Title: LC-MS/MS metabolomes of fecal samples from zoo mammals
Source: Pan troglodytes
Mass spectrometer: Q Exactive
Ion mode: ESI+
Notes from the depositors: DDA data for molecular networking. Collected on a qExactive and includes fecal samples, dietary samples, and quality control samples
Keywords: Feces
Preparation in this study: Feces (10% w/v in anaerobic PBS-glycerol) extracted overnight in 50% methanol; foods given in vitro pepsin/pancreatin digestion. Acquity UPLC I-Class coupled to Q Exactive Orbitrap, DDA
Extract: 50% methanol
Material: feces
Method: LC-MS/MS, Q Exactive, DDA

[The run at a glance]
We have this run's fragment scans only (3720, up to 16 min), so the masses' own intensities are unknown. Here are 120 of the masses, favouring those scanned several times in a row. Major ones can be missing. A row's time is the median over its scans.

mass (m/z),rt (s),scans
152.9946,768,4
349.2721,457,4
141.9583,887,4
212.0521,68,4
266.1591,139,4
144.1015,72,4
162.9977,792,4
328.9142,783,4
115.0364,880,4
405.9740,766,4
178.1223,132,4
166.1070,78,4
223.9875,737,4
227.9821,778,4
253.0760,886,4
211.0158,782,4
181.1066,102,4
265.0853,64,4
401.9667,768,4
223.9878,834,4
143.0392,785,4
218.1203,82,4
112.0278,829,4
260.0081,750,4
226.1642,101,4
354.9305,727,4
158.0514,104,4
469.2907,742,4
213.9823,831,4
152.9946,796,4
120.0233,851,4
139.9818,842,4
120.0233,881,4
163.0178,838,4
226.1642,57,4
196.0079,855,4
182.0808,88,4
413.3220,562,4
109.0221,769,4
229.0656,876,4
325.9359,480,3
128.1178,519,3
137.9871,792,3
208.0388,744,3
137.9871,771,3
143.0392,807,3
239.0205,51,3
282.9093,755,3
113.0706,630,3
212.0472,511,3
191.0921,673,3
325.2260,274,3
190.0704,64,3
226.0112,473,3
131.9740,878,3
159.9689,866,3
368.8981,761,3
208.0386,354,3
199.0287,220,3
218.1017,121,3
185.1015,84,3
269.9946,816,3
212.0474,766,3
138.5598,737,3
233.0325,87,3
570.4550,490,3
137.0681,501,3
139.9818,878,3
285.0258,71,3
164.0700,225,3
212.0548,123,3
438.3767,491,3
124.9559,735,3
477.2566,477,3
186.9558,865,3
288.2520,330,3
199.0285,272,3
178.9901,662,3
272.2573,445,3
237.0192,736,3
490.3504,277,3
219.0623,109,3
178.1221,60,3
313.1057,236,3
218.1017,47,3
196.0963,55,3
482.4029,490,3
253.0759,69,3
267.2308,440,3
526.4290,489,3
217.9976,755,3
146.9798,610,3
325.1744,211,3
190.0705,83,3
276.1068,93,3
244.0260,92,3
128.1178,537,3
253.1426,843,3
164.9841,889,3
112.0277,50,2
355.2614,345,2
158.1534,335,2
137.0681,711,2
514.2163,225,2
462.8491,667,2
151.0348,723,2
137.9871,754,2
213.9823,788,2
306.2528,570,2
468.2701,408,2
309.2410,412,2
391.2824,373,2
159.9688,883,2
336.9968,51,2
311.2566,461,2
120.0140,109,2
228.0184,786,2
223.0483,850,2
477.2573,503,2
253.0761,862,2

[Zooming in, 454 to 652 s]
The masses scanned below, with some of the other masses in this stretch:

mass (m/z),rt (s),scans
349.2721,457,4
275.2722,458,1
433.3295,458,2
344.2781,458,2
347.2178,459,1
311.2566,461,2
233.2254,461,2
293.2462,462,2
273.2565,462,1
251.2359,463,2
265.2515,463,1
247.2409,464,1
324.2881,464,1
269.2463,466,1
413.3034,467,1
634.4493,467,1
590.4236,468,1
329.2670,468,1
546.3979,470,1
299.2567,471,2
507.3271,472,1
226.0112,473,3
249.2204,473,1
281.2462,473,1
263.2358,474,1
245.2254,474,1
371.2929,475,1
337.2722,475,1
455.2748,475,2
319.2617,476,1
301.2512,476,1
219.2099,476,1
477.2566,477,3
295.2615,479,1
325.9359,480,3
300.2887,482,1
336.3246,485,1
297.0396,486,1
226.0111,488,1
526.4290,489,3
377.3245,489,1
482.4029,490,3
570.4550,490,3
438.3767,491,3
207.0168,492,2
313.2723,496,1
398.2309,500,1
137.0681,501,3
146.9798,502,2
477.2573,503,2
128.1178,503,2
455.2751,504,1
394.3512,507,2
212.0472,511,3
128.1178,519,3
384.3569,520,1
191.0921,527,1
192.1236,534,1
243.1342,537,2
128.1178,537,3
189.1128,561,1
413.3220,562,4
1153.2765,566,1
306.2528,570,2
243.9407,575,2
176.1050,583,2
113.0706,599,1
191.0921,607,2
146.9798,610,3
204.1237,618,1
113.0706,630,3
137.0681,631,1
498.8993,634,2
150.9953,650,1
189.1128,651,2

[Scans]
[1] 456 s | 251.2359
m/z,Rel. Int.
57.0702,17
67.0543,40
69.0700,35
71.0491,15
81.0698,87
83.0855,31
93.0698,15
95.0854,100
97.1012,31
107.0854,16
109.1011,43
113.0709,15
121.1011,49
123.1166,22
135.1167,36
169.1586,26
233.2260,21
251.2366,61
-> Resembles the [M+H-H2O]+ spectrum of FA 18:1 (m/z 265.2526); the precursor differs by -CH2. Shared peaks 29, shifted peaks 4. Ion formula C17H31O+.
Annotated peaks:
  251.2366: C17H31O+ (precursor)
  233.2260: C17H29+
  135.1167: C10H15+
  123.1166: C9H15+
  121.1011: C9H13+
  109.1011: C8H13+
  107.0854: C8H11+
  97.1012: C7H13+
  95.0854: C7H11+
  93.0698: C7H9+
  83.0855: C6H11+
  81.0698: C6H9+
  71.0491: C4H7O+
  69.0700: C5H9+
  67.0543: C5H7+
  57.0702: C4H9+

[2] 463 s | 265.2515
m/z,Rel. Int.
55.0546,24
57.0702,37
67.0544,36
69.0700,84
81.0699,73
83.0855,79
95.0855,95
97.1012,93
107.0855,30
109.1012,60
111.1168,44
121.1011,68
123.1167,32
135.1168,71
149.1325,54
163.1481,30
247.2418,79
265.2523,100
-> Composition C18H33O+; not identified further. Estimated probability 1.00. Likely class: Fatty Acyls.
Annotated peaks:
  265.2523: C18H33O+ (precursor)
  247.2418: C18H31+
  163.1481: C12H19+
  149.1325: C11H17+
  135.1168: C10H15+
  123.1167: C9H15+
  121.1011: C9H13+
  111.1168: C8H15+
  109.1012: C8H13+
  107.0855: C8H11+
  97.1012: C7H13+
  95.0855: C7H11+
  83.0855: C6H11+
  81.0699: C6H9+
  69.0700: C5H9+
  67.0544: C5H7+
  57.0702: C4H9+
  55.0546: C4H7+

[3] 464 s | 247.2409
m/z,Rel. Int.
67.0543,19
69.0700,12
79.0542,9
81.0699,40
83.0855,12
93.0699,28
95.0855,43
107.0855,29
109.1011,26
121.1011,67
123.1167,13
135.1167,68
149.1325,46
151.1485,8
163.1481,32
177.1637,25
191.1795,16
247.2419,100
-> Composition C18H31+; not identified further. Estimated probability 1.00.
Annotated peaks:
  247.2419: C18H31+ (precursor)
  191.1795: C14H23+
  177.1637: C13H21+
  163.1481: C12H19+
  151.1485: C11H19+
  149.1325: C11H17+
  135.1167: C10H15+
  123.1167: C9H15+
  121.1011: C9H13+
  109.1011: C8H13+
  107.0855: C8H11+
  95.0855: C7H11+
  93.0699: C7H9+
  83.0855: C6H11+
  81.0699: C6H9+
  79.0542: C6H7+
  69.0700: C5H9+
  67.0543: C5H7+

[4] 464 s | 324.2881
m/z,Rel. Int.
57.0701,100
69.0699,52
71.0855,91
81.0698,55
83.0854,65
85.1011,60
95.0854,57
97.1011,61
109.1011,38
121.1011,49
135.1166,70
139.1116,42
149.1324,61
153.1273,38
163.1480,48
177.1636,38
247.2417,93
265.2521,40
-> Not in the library, but it fragments like FA 18:1 amide offset by +42.0106 = +C2H2O. (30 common, 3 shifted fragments) So [M+H]+ of C20H37NO2. Most simply an acetyl group added, position undetermined. Treat the relationship as a lead only.
Annotated peaks:
  265.2521: C18H33O+
  247.2417: C18H31+
  177.1636: C13H21+
  163.1480: C12H19+
  153.1273: C10H17O+
  149.1324: C11H17+
  139.1116: C9H15O+
  135.1166: C10H15+
  121.1011: C9H13+
  109.1011: C8H13+
  97.1011: C7H13+
  95.0854: C7H11+
  85.1011: C6H13+
  83.0854: C6H11+
  81.0698: C6H9+
  71.0855: C5H11+
  69.0699: C5H9+
  57.0701: C4H9+

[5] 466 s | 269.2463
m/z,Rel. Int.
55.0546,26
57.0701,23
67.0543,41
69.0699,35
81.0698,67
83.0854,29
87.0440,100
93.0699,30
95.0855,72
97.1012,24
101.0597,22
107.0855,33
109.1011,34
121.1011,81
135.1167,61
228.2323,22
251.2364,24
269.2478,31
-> Composition C17H33O2+; not identified further. Estimated probability 1.00.
Annotated peaks:
  269.2478: C17H33O2+ (precursor)
  251.2364: C17H31O+
  135.1167: C10H15+
  121.1011: C9H13+
  109.1011: C8H13+
  107.0855: C8H11+
  101.0597: C5H9O2+
  97.1012: C7H13+
  95.0855: C7H11+
  93.0699: C7H9+
  87.0440: C4H7O2+
  83.0854: C6H11+
  81.0698: C6H9+
  69.0699: C5H9+
  67.0543: C5H7+
  57.0701: C4H9+
  55.0546: C4H7+

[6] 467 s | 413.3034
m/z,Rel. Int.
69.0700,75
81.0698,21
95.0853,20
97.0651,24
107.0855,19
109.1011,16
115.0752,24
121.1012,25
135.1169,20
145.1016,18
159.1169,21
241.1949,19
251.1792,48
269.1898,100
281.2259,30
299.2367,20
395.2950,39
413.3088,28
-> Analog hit: Tigogenin | CC1CCC2(OC1)OC1CC3C4CCC5CC(O)CCC5(C)C4CCC3(C)C1C2C | [M+H-H2O]+ | delta +13.9793 | +O -H2. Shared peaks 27, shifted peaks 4. That gives C27H41O3+. Treat the relationship as a lead only.
Annotated peaks:
  413.3088: C27H41O3+ (precursor)
  395.2950: C27H39O2+
  299.2367: C21H31O+
  269.1898: C19H25O+
  159.1169: C12H15+
  145.1016: C11H13+
  135.1169: C10H15+
  121.1012: C9H13+
  115.0752: C6H11O2+
  109.1011: C8H13+
  107.0855: C8H11+
  97.0651: C6H9O+
  95.0853: C7H11+
  81.0698: C6H9+
  69.0700: C5H9+

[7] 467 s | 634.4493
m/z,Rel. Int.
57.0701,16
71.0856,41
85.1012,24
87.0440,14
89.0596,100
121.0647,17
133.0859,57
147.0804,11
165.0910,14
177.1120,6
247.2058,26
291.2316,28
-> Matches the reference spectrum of Nonoxynol-9. Formula C33H60O10, ion [M+NH4]+, structure CCCCCCCCCc1ccc(OCCOCCOCCOCCOCCOCCOCCOCCOCCO)cc1. (Benzenoids / Phenol ethers).
Annotated peaks:
  291.2316: C19H31O2+ from *CCOCCOc1ccc(CCCCCCCCC)cc1
  247.2058: C17H27O+ from *CCOc1ccc(CCCCCCCCC)cc1
  177.1120: C8H17O4+ from *CCOCCOCCOCCO
  165.0910: C10H13O2+
  147.0804: C10H11O+
  133.0859: C6H13O3+ from *CCOCCOCCO
  121.0647: C8H9O+
  89.0596: C4H9O2+ from *CCOCCO
  87.0440: C4H7O2+
  85.1012: C6H13+ from *CCCCCC
  71.0856: C5H11+ from *CCCCC
  57.0701: C4H9+ from *CCCC

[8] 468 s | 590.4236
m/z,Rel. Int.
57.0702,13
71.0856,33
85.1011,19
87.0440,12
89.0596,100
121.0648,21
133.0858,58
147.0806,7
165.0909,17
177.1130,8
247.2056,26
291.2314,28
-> Ion C31H60NO9+, likely [M+NH4]+ of C31H56O9; structure open. Estimated probability 0.98. Likely class: Phenol ethers.
Candidates for C31H56O9 [M+NH4]+, with the chance of each:
  CCCCCCCCCc1ccc(OCCOCCOCCOCCOCCOCCOCCOCCO)cc1: 0.42
  CCCCCCC(C)(C)c1ccc(OCCOCCOCCOCCOCCOCCOCCOCCO)cc1: 0.07
  CCC(C)CCC(CC)c1ccc(OCCOCCOCCOCCOCCOCCOCCOCCO)cc1: 0.03
  something else: 0.48
Annotated peaks:
  291.2314: C19H31O2+
  247.2056: C17H27O+
  165.0909: C10H13O2+
  147.0806: C10H11O+
  121.0648: C8H9O+
  87.0440: C4H7O2+
  85.1011: C6H13+
  71.0856: C5H11+
  57.0702: C4H9+

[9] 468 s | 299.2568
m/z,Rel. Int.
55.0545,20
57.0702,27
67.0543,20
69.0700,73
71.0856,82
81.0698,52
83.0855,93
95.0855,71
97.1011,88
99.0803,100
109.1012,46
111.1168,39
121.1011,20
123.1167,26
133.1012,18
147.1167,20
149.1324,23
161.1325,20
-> Composition C18H35O3+; not identified further. Estimated probability 1.00. Likely class: Fatty Acyls.
Annotated peaks:
  161.1325: C12H17+
  149.1324: C11H17+
  147.1167: C11H15+
  133.1012: C10H13+
  123.1167: C9H15+
  121.1011: C9H13+
  111.1168: C8H15+
  109.1012: C8H13+
  99.0803: C6H11O+
  97.1011: C7H13+
  95.0855: C7H11+
  83.0855: C6H11+
  81.0698: C6H9+
  71.0856: C5H11+
  69.0700: C5H9+
  67.0543: C5H7+
  57.0702: C4H9+
  55.0545: C4H7+

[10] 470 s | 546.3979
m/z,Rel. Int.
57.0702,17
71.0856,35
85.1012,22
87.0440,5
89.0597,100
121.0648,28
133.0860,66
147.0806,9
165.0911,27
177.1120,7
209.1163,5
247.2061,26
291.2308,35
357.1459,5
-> Ion C29H56NO8+, likely [M+NH4]+ of C29H52O8; structure open. Estimated probability 0.98. Likely class: Phenol ethers.
Candidates for C29H52O8 [M+NH4]+, with the chance of each:
  CCCCCCCCCc1ccc(OCCOCCOCCOCCOCCOCCOCCO)cc1: 0.49
  CCCCCCC(C)(C)c1ccc(OCCOCCOCCOCCOCCOCCOCCO)cc1: 0.06
  CCC(C)CCC(CC)c1ccc(OCCOCCOCCOCCOCCOCCOCCO)cc1: 0.05
  CC(C)CCCCCCc1ccc(OCCOCCOCCOCCOCCOCCOCCO)cc1: 0.03
  something else: 0.37
Annotated peaks:
  291.2308: C19H31O2+
  247.2061: C17H27O+
  209.1163: C12H17O3+
  165.0911: C10H13O2+
  147.0806: C10H11O+
  121.0648: C8H9O+
  87.0440: C4H7O2+
  85.1012: C6H13+
  71.0856: C5H11+
  57.0702: C4H9+

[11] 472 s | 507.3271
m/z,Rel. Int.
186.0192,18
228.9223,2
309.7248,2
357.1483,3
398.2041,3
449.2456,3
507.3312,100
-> Composition C27H48NaO7+; not identified further. This ion alone may not settle the call.

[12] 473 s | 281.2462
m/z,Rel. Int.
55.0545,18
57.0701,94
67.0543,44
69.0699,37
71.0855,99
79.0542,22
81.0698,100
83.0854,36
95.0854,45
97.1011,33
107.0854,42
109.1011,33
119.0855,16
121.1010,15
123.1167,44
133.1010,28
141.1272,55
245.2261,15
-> Composition C18H33O2+; not identified further. Estimated probability 1.00. Likely class: Fatty Acyls.
Annotated peaks:
  245.2261: C18H29+
  141.1272: C9H17O+
  133.1010: C10H13+
  123.1167: C9H15+
  121.1010: C9H13+
  119.0855: C9H11+
  109.1011: C8H13+
  107.0854: C8H11+
  97.1011: C7H13+
  95.0854: C7H11+
  83.0854: C6H11+
  81.0698: C6H9+
  79.0542: C6H7+
  71.0855: C5H11+
  69.0699: C5H9+
  67.0543: C5H7+
  57.0701: C4H9+
  55.0545: C4H7+

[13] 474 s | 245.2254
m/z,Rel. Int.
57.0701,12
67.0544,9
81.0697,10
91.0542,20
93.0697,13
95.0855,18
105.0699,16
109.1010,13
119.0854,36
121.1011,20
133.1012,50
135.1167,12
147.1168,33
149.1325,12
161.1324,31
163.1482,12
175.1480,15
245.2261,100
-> Composition C18H29+; not identified further. Estimated probability 1.00.
Annotated peaks:
  245.2261: C18H29+ (precursor)
  175.1480: C13H19+
  163.1482: C12H19+
  161.1324: C12H17+
  149.1325: C11H17+
  147.1168: C11H15+
  135.1167: C10H15+
  133.1012: C10H13+
  121.1011: C9H13+
  119.0854: C9H11+
  109.1010: C8H13+
  105.0699: C8H9+
  95.0855: C7H11+
  93.0697: C7H9+
  91.0542: C7H7+
  81.0697: C6H9+
  67.0544: C5H7+
  57.0701: C4H9+

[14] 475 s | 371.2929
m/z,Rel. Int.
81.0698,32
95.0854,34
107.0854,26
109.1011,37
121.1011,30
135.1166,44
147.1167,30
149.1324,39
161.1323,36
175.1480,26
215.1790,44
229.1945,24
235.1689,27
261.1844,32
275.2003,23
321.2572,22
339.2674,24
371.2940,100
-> Composition C25H39O2+; not identified further. Estimated probability 1.00. Likely class: Steroids and steroid derivatives.
Annotated peaks:
  371.2940: C25H39O2+ (precursor)
  339.2674: C24H35O+
  321.2572: C24H33+
  275.2003: C18H27O2+
  261.1844: C17H25O2+
  235.1689: C15H23O2+
  229.1945: C17H25+
  215.1790: C16H23+
  175.1480: C13H19+
  161.1323: C12H17+
  149.1324: C11H17+
  147.1167: C11H15+
  135.1166: C10H15+
  121.1011: C9H13+
  109.1011: C8H13+
  107.0854: C8H11+
  95.0854: C7H11+
  81.0698: C6H9+

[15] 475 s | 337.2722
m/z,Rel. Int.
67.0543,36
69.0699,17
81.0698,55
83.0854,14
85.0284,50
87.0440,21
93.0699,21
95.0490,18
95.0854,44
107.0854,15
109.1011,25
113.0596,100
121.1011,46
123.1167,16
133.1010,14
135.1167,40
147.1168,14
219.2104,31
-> Composition C21H37O3+; not identified further. Estimated probability 0.99.
Annotated peaks:
  219.2104: C16H27+
  147.1168: C11H15+
  135.1167: C10H15+
  133.1010: C10H13+
  123.1167: C9H15+
  121.1011: C9H13+
  113.0596: C6H9O2+
  109.1011: C8H13+
  107.0854: C8H11+
  95.0854: C7H11+
  95.0490: C6H7O+
  93.0699: C7H9+
  87.0440: C4H7O2+
  85.0284: C4H5O2+
  83.0854: C6H11+
  81.0698: C6H9+
  69.0699: C5H9+
  67.0543: C5H7+

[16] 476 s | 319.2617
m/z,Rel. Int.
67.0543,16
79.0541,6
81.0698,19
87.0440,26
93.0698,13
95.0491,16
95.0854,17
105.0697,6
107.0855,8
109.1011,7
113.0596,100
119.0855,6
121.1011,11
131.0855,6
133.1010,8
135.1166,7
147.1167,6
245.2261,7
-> Composition C21H35O2+; not identified further. Estimated probability 1.00.
Annotated peaks:
  245.2261: C18H29+
  147.1167: C11H15+
  135.1166: C10H15+
  133.1010: C10H13+
  131.0855: C10H11+
  121.1011: C9H13+
  119.0855: C9H11+
  113.0596: C6H9O2+
  109.1011: C8H13+
  107.0855: C8H11+
  105.0697: C8H9+
  95.0854: C7H11+
  95.0491: C6H7O+
  93.0698: C7H9+
  87.0440: C4H7O2+
  81.0698: C6H9+
  79.0541: C6H7+
  67.0543: C5H7+

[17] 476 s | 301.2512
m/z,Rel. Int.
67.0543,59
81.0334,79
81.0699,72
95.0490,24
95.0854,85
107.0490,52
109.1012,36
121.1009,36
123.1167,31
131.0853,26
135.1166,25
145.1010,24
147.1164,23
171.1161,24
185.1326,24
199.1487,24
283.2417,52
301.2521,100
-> Composition C21H33O+; not identified further. Estimated probability 0.99.
Candidates, with the chance of each:
  2-[(1E,8Z,11Z)-heptadeca-1,8,11-trienyl]furan, CCCCCC=CCC=CCCCCCC=Cc1ccco1 as [M+H]+: 0.38
  1,4-Epoxy-16-hydroxyheneicos-1,3,12,14-tetraene, CCCCCC(O)C=CC=CCCCCCCCc1ccco1 as [M+H-H2O]+: 0.09
  something else: 0.53
Annotated peaks:
  301.2521: C21H33O+ (precursor)
  283.2417: C21H31+
  199.1487: C15H19+
  185.1326: C14H17+
  171.1161: C13H15+
  147.1164: C11H15+
  145.1010: C11H13+
  135.1166: C10H15+
  131.0853: C10H11+
  123.1167: C9H15+
  121.1009: C9H13+
  109.1012: C8H13+
  107.0490: C7H7O+
  95.0854: C7H11+
  95.0490: C6H7O+
  81.0699: C6H9+
  81.0334: C5H5O+
  67.0543: C5H7+

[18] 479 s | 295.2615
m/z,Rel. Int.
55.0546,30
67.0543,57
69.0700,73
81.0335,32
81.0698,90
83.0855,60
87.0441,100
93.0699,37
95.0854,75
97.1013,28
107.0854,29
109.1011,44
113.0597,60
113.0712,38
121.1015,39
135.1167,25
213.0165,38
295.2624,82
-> Composition C19H35O2+; not identified further. Estimated probability 0.99.
Annotated peaks:
  295.2624: C19H35O2+ (precursor)
  135.1167: C10H15+
  121.1015: C9H13+
  113.0597: C6H9O2+
  109.1011: C8H13+
  107.0854: C8H11+
  97.1013: C7H13+
  95.0854: C7H11+
  93.0699: C7H9+
  87.0441: C4H7O2+
  83.0855: C6H11+
  81.0698: C6H9+
  81.0335: C5H5O+
  69.0700: C5H9+
  67.0543: C5H7+
  55.0546: C4H7+

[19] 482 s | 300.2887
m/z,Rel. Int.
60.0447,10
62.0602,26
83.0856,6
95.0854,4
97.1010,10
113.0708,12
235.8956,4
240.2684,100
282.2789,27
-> Ion C18H38NO2+, likely [M+H]+ of C18H37NO2; structure open. Estimated probability 0.96.
Annotated peaks:
  282.2789: C18H36NO+
  240.2684: C16H34N+
  97.1010: C7H13+
  95.0854: C7H11+
  83.0856: C6H11+
  62.0602: C2H8NO+
  60.0447: C2H6NO+

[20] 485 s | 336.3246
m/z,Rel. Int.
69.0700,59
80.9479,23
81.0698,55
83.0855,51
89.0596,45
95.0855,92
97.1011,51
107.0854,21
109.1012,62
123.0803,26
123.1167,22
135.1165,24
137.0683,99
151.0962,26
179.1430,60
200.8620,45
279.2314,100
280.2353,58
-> Ion formula probably C22H42NO+. Estimated probability 0.53.
Annotated peaks:
  179.1430: C12H19O+
  135.1165: C10H15+
  123.1167: C9H15+
  123.0803: C8H11O+
  109.1012: C8H13+
  107.0854: C8H11+
  97.1011: C7H13+
  95.0855: C7H11+
  83.0855: C6H11+
  81.0698: C6H9+
  69.0700: C5H9+

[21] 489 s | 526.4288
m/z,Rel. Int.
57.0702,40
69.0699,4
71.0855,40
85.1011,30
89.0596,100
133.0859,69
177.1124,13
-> Tentatively CCCCCCCCCCCCCOCCOCCOCCOCCOCCOCCOCCO or a related isomer (C27H56O8, [M+NH4]+). Estimated probability 0.69. Likely class: Organooxygen compounds.
Annotated peaks:
  85.1011: C6H13+
  71.0855: C5H11+
  69.0699: C5H9+
  57.0702: C4H9+

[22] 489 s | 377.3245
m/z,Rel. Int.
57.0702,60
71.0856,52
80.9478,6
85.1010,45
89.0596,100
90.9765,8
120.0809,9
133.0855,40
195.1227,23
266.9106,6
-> Tentatively 2-[2-[2-(2-tridecoxyethoxy)ethoxy]ethoxy]ethanol, CCCCCCCCCCCCCOCCOCCOCCOCCO or a related isomer (C21H44O5, [M+H]+). Estimated probability 0.57. Likely class: Organooxygen compounds.
Annotated peaks:
  195.1227: C8H19O5+
  85.1010: C6H13+
  71.0856: C5H11+
  57.0702: C4H9+

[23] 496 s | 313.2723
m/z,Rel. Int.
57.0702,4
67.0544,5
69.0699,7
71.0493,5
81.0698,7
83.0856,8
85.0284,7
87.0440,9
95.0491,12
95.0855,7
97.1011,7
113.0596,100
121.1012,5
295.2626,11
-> Composition C19H37O3+; not identified further. Estimated probability 0.99.
Annotated peaks:
  295.2626: C19H35O2+
  121.1012: C9H13+
  113.0596: C6H9O2+
  97.1011: C7H13+
  95.0855: C7H11+
  95.0491: C6H7O+
  87.0440: C4H7O2+
  85.0284: C4H5O2+
  83.0856: C6H11+
  81.0698: C6H9+
  71.0493: C4H7O+
  69.0699: C5H9+
  67.0544: C5H7+
  57.0702: C4H9+

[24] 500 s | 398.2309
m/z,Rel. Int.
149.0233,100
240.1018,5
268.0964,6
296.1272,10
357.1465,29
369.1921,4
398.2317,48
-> Composition C24H32NO4+; not identified further. Estimated probability 1.00. Likely class: Benzene and substituted derivatives.
Annotated peaks:
  398.2317: C24H32NO4+ (precursor)
  296.1272: C18H18NO3+
  268.0964: C16H14NO3+
  240.1018: C15H14NO2+
  149.0233: C8H5O3+

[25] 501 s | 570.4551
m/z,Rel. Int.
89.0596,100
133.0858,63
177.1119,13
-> Ion C29H64NO9+, likely [M+NH4]+ of C29H60O9; structure open. Estimated probability 0.95. Likely class: Organooxygen compounds.
Candidates for C29H60O9 [M+NH4]+, with the chance of each:
  CCCCCCCCCCCC(C)OCCOCCOCCOCCOCCOCCOCCOCCO: 0.26
  CCCCCCCCCCCCCOCCOCCOCCOCCOCCOCCOCCOCCO: 0.14
  CCCCCCCCCCC(CC)OCCOCCOCCOCCOCCOCCOCCOCCO (in silico): 0.04
  CCCCCCC(CCCCCC)OCCOCCOCCOCCOCCOCCOCCOCCO (in silico): 0.03
  something else: 0.53
Annotated peaks:
  177.1119: C8H17O4+
  133.0858: C6H13O3+
  89.0596: C4H9O2+

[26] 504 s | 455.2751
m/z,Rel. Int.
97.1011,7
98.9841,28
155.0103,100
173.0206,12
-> Tentatively the lipid LPG O-15:1 (C21H43O8P, [M+H]+). Estimated probability 0.50.
Annotated peaks:
  173.0206: C3H10O6P+
  155.0103: C3H8O5P+
  98.9841: H4O4P+
  97.1011: C7H13+

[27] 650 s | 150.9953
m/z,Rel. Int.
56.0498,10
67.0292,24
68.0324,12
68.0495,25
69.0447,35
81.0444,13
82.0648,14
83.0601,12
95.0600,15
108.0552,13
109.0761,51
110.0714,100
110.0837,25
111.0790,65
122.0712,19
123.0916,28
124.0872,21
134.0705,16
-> No confident formula. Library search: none.

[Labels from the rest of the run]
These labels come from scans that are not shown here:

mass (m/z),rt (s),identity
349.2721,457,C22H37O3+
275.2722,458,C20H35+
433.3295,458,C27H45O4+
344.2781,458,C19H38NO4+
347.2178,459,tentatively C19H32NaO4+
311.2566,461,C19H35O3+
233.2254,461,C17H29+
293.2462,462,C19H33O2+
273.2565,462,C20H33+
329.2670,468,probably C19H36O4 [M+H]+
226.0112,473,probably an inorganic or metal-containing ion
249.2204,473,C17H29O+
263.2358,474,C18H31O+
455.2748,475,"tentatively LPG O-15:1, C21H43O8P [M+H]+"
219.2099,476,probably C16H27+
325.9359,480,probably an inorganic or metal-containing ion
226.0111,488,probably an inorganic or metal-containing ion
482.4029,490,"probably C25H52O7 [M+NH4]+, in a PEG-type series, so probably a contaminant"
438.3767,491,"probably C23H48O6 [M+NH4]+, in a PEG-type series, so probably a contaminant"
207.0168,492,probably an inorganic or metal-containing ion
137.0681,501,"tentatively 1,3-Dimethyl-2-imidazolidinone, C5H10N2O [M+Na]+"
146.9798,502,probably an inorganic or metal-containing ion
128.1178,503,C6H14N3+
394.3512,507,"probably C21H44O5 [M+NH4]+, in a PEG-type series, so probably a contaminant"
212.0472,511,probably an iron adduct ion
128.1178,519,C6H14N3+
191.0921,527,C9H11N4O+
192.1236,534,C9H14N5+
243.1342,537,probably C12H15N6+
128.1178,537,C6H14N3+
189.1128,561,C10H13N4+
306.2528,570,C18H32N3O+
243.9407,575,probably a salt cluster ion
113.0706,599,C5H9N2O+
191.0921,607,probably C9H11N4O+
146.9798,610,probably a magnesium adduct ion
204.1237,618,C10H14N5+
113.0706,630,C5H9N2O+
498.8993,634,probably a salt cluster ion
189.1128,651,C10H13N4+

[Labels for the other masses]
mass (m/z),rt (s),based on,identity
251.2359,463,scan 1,C17H31O+
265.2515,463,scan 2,C18H33O+
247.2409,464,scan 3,C18H31+
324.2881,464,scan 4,probably C20H37NO2 [M+H]+
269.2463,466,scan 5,C17H33O2+
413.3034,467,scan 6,C27H41O3+
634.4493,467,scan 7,"putatively Nonoxynol-9, C33H60O10 [M+NH4]+, usually a lab contaminant"
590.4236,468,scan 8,probably C31H56O9 [M+NH4]+
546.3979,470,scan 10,probably C29H52O8 [M+NH4]+
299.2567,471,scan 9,C18H35O3+
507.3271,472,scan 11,probably C27H48NaO7+
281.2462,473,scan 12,C18H33O2+
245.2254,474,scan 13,C18H29+
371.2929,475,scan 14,C25H39O2+
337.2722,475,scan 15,C21H37O3+
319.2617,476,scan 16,C21H35O2+
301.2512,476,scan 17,C21H33O+
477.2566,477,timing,probably [M+Na]+ of the molecule that gives 455.2748 (tentatively LPG O-15:1)
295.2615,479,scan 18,C19H35O2+
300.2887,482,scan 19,probably C18H37NO2 [M+H]+
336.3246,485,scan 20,tentatively C22H42NO+
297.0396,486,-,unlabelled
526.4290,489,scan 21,"tentatively CCCCCCCCCCCCCOCCOCCOCCOCCOCCOCCOCCO or an isomer, C27H56O8 [M+NH4]+, usually a lab contaminant"
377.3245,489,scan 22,"tentatively 2-[2-[2-(2-tridecoxyethoxy)ethoxy]ethoxy]ethanol or an isomer, C21H44O5 [M+H]+, usually a lab contaminant"
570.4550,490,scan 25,"probably C29H60O9 [M+NH4]+, in a PEG-type series, so probably a contaminant"
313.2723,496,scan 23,C19H37O3+
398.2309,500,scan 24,C24H32NO4+
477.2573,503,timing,probably [M+Na]+ of the molecule that gives 455.2751 (tentatively LPG O-15:1)
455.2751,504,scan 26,"tentatively LPG O-15:1, C21H43O8P [M+H]+"
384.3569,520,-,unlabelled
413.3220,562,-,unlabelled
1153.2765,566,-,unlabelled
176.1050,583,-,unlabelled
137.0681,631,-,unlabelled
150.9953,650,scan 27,unlabelled

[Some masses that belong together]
- At 475 s, 2 masses probably come from one molecule, tentatively LPG O-15:1 (C21H43O8P): 455.2748 [M+H]+ and 477.2566 [M+Na]+.
- At 504 s, 2 masses probably come from one molecule, tentatively LPG O-15:1 (C21H43O8P): 455.2751 [M+H]+ and 477.2573 [M+Na]+.